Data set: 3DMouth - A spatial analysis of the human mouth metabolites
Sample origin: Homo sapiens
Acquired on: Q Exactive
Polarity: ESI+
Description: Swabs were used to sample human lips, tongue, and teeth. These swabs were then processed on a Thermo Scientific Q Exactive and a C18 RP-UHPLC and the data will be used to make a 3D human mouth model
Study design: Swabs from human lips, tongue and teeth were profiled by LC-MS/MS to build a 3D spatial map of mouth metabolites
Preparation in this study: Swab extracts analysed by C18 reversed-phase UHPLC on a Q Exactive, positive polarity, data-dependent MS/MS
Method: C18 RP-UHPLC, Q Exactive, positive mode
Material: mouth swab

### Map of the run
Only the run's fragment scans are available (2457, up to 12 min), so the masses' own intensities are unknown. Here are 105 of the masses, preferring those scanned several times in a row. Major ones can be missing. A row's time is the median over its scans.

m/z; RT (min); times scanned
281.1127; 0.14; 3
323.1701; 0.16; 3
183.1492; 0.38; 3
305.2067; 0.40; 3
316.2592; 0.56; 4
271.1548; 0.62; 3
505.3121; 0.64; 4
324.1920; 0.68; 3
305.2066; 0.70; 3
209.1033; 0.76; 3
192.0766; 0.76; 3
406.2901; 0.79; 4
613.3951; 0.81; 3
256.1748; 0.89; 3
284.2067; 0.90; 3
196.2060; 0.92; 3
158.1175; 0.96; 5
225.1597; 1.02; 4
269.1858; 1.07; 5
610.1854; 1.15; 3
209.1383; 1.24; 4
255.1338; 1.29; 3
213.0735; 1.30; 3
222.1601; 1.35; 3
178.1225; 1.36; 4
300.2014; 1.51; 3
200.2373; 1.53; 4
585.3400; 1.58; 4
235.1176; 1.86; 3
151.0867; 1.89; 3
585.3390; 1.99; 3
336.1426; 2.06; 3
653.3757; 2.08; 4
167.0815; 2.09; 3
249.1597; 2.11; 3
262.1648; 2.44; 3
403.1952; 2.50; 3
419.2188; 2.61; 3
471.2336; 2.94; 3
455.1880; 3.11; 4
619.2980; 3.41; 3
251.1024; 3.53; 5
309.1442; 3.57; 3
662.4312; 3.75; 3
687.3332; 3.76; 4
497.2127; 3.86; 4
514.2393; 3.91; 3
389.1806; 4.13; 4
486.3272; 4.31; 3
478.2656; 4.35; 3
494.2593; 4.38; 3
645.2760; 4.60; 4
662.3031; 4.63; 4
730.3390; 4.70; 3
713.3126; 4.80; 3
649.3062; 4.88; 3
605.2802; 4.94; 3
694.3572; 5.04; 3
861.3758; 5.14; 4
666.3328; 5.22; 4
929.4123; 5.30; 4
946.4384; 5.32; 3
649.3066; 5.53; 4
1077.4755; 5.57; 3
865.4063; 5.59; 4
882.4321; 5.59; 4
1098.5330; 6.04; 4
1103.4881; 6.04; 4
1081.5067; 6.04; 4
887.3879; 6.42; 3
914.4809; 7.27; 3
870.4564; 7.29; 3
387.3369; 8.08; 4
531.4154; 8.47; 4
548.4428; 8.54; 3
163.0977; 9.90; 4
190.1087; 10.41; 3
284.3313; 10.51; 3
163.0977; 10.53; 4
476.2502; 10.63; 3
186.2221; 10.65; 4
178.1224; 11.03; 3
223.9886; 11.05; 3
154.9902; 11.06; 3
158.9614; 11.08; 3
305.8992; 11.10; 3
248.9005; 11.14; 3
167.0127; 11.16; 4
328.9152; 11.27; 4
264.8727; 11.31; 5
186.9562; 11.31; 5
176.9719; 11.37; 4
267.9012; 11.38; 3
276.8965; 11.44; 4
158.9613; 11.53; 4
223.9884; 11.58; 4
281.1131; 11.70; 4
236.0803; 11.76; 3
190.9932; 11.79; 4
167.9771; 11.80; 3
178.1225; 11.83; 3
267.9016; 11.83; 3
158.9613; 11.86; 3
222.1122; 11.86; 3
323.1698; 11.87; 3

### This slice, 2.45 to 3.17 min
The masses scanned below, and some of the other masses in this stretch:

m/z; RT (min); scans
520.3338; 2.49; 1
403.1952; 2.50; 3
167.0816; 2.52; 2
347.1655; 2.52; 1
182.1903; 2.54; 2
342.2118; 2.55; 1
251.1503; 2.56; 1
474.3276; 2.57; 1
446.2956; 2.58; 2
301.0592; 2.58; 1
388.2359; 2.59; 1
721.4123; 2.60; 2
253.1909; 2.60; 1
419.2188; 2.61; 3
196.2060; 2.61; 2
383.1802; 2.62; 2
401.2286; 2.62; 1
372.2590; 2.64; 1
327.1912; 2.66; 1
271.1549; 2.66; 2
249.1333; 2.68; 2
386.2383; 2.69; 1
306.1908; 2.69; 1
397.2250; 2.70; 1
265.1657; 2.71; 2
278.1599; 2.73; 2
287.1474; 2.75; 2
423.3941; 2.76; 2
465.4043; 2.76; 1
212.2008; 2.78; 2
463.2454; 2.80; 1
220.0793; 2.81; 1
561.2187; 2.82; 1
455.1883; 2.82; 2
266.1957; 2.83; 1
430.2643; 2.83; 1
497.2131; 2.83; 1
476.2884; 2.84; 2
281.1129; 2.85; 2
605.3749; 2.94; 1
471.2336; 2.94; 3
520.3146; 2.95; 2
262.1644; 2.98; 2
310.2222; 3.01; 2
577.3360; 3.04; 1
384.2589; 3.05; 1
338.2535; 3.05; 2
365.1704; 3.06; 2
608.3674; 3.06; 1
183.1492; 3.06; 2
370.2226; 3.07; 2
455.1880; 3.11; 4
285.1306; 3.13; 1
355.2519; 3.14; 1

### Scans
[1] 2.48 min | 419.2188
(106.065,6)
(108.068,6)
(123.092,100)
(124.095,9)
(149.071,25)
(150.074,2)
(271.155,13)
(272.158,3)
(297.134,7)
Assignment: [M+H]+ of C23H26N6O2; a weak lead is Cc1ccc(NC(=O)NC(C)c2ccccn2)cc1NC(=O)NC(C)c1ccccn1 or something close to it. Likely class: Benzene and substituted derivatives.
Annotated peaks: 106.065 C7H8N+; 123.092 C7H11N2+; 149.071 C8H9N2O+; 271.155 C15H19N4O+; 297.134 C16H17N4O2+

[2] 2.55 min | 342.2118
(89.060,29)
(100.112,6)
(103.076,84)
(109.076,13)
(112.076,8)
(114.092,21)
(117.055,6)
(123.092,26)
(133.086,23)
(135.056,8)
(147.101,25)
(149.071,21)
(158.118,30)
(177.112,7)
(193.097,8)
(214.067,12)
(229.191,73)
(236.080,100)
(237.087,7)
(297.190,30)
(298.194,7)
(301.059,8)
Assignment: Ion formula probably C14H32NO8+. A better scan would help confirm this.

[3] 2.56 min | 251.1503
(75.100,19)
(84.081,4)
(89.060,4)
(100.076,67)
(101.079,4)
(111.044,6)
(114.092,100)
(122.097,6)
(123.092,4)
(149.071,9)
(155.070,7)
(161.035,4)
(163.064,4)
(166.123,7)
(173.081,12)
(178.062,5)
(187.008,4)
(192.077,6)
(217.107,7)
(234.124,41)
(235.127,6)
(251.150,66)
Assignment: C12H19N4O2+; most likely C12H18N4O2 as [M+H]+. No structure assigned.
Annotated peaks: 100.076 C5H10NO+; 111.044 C6H7O2+; 114.092 C6H12NO+; 122.097 C8H12N+; 123.092 C7H11N2+; 149.071 C8H9N2O+; 166.123 C10H16NO+ (C2H3N3O lost); 178.062 C8H8N3O2+ (C4H11N lost); 192.077 C9H10N3O2+ (C3H9N lost); 234.124 C12H16N3O2+ (NH3 lost); 251.150 C12H19N4O2+ (precursor)

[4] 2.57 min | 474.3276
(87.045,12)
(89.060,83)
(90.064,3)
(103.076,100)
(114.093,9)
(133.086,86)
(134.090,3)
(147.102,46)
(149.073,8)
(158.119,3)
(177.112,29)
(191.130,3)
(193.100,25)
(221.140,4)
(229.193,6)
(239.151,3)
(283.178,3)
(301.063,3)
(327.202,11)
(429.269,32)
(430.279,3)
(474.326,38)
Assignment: C21H48NO10+; most likely C21H44O10 as [M+NH4]+. No structure assigned. Likely class: Organooxygen compounds. A better scan would help confirm this.
Annotated peaks: 87.045 C4H7O2+; 89.060 C4H9O2+; 103.076 C5H11O2+; 133.086 C6H13O3+; 147.102 C7H15O3+; 177.112 C8H17O4+; 193.100 C15H13+; 327.202 C14H31O8+; 429.269 C19H41O10+ (C2H7N lost); 474.326 C21H48NO10+ (precursor)

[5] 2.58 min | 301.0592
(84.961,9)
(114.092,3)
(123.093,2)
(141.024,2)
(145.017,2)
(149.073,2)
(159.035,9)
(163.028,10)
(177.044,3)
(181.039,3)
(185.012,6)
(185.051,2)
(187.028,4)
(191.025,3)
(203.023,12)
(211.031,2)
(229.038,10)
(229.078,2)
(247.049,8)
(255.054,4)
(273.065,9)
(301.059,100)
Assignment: Reads as metal adduct ion.

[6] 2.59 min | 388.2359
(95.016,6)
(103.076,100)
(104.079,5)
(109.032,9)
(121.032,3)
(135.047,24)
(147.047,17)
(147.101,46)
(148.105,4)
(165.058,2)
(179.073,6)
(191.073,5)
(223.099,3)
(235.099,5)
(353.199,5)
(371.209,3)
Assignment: Ion formula probably C20H30N5O3+. This ion alone may not settle the call.
Annotated peaks: 103.076 C5H11O2+; 147.101 C7H15O3+; 353.199 C20H25N4O2+ (H2O + NH3 lost)

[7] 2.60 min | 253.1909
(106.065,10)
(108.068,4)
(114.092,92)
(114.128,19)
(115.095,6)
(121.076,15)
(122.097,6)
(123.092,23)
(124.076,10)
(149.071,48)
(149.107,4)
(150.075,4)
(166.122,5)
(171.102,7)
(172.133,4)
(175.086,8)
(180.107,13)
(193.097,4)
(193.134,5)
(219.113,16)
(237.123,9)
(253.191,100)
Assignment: By mass alone: 114.128 C7H16N+, 106.065 C7H8N+. Candidate ion formulas, none certain: C14H25N2O2+, score 0.09. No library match.

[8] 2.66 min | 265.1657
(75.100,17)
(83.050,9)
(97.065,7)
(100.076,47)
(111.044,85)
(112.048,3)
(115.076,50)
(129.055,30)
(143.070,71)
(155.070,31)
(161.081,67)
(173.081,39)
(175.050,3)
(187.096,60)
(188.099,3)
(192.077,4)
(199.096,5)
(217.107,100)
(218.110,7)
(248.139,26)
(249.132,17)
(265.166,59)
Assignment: Ion formula probably C13H21N4O2+.
Annotated peaks: 83.050 C5H7O+; 97.065 C6H9O+; 100.076 C5H10NO+; 111.044 C6H7O2+; 115.076 C6H11O2+; 192.077 C9H10N3O2+ (C4H11N lost); 248.139 C13H18N3O2+ (NH3 lost); 265.166 C13H21N4O2+ (precursor)

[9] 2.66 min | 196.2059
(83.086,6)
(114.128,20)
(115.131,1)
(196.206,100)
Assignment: Likely N,N-Dicyclohexylmethylamine, CN(C1CCCCC1)C1CCCCC1 (C13H25N, [M+H]+). Likely class: Organonitrogen compounds.
Annotated peaks: 83.086 C6H11+ from *C1CCCCC1; 114.128 C7H16N+ from *N(C)C1CCCCC1; 196.206 C13H26N+ (precursor)
Ranked candidates for C13H25N [M+H]+: N,N-Dicyclohexylmethylamine, CN(C1CCCCC1)C1CCCCC1, p=88%; N-hept-6-enylcyclohexanamine, C=CCCCCCNC1CCCCC1, p=5%; other, p=7%

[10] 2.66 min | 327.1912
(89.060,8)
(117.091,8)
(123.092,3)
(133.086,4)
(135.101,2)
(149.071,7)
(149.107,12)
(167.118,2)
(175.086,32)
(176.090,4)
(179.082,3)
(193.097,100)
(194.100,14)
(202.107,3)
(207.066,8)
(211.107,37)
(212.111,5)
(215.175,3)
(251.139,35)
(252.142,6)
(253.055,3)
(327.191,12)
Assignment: Ion formula probably C14H32O6P+. The call may need more than this one scan.

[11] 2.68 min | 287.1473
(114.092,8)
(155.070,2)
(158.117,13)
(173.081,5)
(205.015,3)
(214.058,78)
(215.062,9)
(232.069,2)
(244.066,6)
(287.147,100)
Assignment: Ion formula probably C13H20N4NaO2+. This ion alone may not settle the call.
Annotated peaks: 114.092 C6H12NO+; 158.117 C8H16NO2+; 173.081 C7H10N4Na+; 214.058 C9H9N3NaO2+ (C4H11N lost); 287.147 C13H20N4NaO2+ (precursor)

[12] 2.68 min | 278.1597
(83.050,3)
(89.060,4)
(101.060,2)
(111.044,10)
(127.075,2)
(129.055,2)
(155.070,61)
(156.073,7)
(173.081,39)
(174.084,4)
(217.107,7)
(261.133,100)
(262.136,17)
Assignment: Tentatively 1,4,7,10-tetraoxacyclohexadecane-11,16-dione, O=C1CCCCC(=O)OCCOCCOCCO1 (C12H20O6, [M+NH4]+).
Annotated peaks: 89.060 C4H9O2+; 111.044 C6H7O2+; 173.081 C8H13O4+; 217.107 C10H17O5+ (C2H7NO lost); 261.133 C12H21O6+ (NH3 lost)
Ranked candidates for C12H20O6 [M+NH4]+: 1,4,7,10-tetraoxacyclohexadecane-11,16-dione, O=C1CCCCC(=O)OCCOCCOCCO1, p=61%; other, p=39%

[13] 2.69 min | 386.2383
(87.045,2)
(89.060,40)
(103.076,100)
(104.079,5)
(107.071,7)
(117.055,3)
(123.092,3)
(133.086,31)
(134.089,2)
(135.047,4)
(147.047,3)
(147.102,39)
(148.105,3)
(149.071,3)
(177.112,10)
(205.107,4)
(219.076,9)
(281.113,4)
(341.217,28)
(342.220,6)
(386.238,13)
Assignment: C16H36NO9+; most likely C16H32O9 as [M+NH4]+. No structure assigned. Likely class: Carboxylic acids and derivatives.
Annotated peaks: 89.060 C4H9O2+; 103.076 C5H11O2+; 107.071 C4H11O3+; 133.086 C6H13O3+; 147.102 C7H15O3+; 177.112 C8H17O4+; 205.107 C9H17O5+; 341.217 C15H33O8+ (CH3NO lost); 386.238 C16H36NO9+ (precursor)
Ranked candidates for C16H32O9 [M+NH4]+: COCCOCCOCCOCCOCCOCCOCCOC=O, p=49%; COCCOCCOCCOCCOCCOCCOCCC(=O)O, p=17%; other, p=34%

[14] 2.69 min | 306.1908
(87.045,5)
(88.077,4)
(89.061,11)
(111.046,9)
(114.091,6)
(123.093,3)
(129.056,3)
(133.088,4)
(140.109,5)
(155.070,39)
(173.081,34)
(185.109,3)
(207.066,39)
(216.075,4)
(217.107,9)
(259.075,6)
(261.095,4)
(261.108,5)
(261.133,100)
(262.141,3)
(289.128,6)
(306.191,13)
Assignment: Neutral losses: C2H7N to 261.133. By mass alone: 89.061 C4H9O2+. No confident formula. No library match.

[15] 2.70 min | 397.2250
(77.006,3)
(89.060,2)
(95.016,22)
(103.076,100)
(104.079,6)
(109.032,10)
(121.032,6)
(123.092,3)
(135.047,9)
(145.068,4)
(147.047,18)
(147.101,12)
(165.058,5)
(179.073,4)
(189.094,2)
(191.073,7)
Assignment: Candidate ion formulas, none certain: C18H37O7S+, score 0.09. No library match.

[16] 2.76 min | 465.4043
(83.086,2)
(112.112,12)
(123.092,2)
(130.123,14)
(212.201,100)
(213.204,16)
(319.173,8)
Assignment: Candidate ion formulas, none certain: C28H53N2O3+, score 0.70. The first would be C28H52N2O3 as [M+H]+. Under C28H53N2O3+: assigned product ions: 212.201 C13H26NO+, 130.123 C7H16NO+, 112.112 C7H14N+. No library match.

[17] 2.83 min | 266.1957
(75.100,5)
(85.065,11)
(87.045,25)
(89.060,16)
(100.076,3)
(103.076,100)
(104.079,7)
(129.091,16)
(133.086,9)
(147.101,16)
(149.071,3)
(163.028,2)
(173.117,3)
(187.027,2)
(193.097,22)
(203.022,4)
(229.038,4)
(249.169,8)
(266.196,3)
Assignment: Ion formula probably C12H28NO5+.
Annotated peaks: 85.065 C5H9O+; 87.045 C4H7O2+; 89.060 C4H9O2+; 103.076 C5H11O2+; 129.091 C7H13O2+; 133.086 C6H13O3+; 147.101 C7H15O3+; 249.169 C12H25O5+ (NH3 lost); 266.196 C12H28NO5+ (precursor)
Ranked candidates for C12H24O5 [M+NH4]+: 3-[2-[2-[2-(2-methoxyethoxy)ethoxy]ethoxy]ethoxy]prop-1-ene, C=CCOCCOCCOCCOCCOC, p=28%; other, p=72%

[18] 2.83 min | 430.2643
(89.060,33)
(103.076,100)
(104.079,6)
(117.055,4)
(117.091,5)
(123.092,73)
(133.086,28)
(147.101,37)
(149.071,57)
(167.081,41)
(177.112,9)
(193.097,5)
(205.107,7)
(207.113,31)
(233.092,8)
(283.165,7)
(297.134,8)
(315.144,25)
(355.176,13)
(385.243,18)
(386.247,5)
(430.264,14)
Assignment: Ion formula probably C18H40NO10+. A better scan would help confirm this.
Annotated peaks: 89.060 C4H9O2+; 103.076 C5H11O2+; 117.055 C5H9O3+; 117.091 C6H13O2+; 133.086 C6H13O3+; 147.101 C7H15O3+; 177.112 C8H17O4+; 205.107 C9H17O5+; 385.243 C17H37O9+ (CH3NO lost); 430.264 C18H40NO10+ (precursor)

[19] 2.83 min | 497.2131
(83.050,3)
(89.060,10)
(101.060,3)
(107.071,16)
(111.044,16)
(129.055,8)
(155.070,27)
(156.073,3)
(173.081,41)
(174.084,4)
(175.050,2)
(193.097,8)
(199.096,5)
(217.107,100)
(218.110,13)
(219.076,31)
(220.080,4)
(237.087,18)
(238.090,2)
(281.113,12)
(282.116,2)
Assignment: Probably not a sample metabolite as such: magnesium adduct ion, MgC17H37N4O9S+. A better scan would help confirm this.

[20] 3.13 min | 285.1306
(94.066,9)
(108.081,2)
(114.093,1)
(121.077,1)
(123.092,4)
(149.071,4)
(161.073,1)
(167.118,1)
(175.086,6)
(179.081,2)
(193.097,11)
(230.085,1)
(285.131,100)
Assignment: The ion is C12H22NaO6+. This ion alone may not settle the call.

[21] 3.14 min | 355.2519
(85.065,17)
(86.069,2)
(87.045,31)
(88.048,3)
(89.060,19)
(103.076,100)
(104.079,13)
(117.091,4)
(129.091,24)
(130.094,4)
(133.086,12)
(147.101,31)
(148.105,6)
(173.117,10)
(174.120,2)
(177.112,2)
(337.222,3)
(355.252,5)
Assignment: Ion formula probably C16H36NO7+. What was isolated is the M+1 isotope of that ion.

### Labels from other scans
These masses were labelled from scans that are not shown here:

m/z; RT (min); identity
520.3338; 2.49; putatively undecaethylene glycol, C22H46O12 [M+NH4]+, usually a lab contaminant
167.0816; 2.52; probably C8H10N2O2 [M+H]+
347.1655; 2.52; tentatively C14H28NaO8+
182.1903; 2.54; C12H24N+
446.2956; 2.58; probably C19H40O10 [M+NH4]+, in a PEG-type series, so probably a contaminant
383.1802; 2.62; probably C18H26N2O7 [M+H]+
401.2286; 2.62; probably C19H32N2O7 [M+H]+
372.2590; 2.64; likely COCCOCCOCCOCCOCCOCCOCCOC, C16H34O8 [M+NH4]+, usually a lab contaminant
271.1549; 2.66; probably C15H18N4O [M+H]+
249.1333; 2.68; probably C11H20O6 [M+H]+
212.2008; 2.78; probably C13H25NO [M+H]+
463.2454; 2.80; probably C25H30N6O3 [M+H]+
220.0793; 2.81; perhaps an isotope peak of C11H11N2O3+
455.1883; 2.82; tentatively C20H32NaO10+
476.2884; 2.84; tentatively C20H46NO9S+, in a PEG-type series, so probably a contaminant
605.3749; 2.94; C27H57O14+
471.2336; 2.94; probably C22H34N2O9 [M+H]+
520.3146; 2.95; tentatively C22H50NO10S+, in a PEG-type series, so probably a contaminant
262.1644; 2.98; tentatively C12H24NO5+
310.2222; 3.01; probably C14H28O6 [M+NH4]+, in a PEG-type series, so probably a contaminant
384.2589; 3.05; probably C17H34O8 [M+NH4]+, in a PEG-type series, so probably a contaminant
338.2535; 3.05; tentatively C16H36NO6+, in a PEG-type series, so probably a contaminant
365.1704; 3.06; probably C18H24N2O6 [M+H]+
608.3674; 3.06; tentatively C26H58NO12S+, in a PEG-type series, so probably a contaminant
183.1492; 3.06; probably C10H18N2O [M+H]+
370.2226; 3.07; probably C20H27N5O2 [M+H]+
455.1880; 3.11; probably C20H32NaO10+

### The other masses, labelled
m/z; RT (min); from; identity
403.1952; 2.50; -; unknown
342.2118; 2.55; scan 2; tentatively C14H32NO8+, in a PEG-type series, so probably a contaminant
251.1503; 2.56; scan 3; probably C12H18N4O2 [M+H]+
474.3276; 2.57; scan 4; probably C21H44O10 [M+NH4]+
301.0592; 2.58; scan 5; probably a metal adduct ion
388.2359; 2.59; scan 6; tentatively C20H30N5O3+
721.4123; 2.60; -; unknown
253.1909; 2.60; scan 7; unknown
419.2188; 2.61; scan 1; tentatively Cc1ccc(NC(=O)NC(C)c2ccccn2)cc1NC(=O)NC(C)c1ccccn1 or an isomer, C23H26N6O2 [M+H]+
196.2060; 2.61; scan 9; likely N,N-Dicyclohexylmethylamine, C13H25N [M+H]+, usually a lab contaminant
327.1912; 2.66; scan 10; tentatively C14H32O6P+
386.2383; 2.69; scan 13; probably C16H32O9 [M+NH4]+, in a PEG-type series, so probably a contaminant
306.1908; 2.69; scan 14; unknown
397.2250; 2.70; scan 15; unknown
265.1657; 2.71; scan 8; tentatively C13H21N4O2+
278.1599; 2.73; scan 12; tentatively 1,4,7,10-tetraoxacyclohexadecane-11,16-dione, C12H20O6 [M+NH4]+, usually a lab contaminant
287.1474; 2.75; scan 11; tentatively C13H20N4NaO2+
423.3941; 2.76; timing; probably [2M+H]+ of the molecule that gives 212.2008 (C13H25NO)
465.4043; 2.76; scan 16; unknown
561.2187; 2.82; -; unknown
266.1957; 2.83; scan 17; tentatively C12H28NO5+, in a PEG-type series, so probably a contaminant
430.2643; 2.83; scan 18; tentatively C18H40NO10+, in a PEG-type series, so probably a contaminant
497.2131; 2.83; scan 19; probably a magnesium adduct ion
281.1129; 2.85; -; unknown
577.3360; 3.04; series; likely a PEG-type polymer or detergent, one of a series with steps of C2H4O
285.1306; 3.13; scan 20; probably C12H22NaO6+
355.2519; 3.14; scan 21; perhaps an isotope peak of C16H36NO7+

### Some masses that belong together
- At 2.78 min, 2 masses probably come from one molecule, C13H25NO: 212.2008 [M+H]+ and 423.3941 [2M+H]+.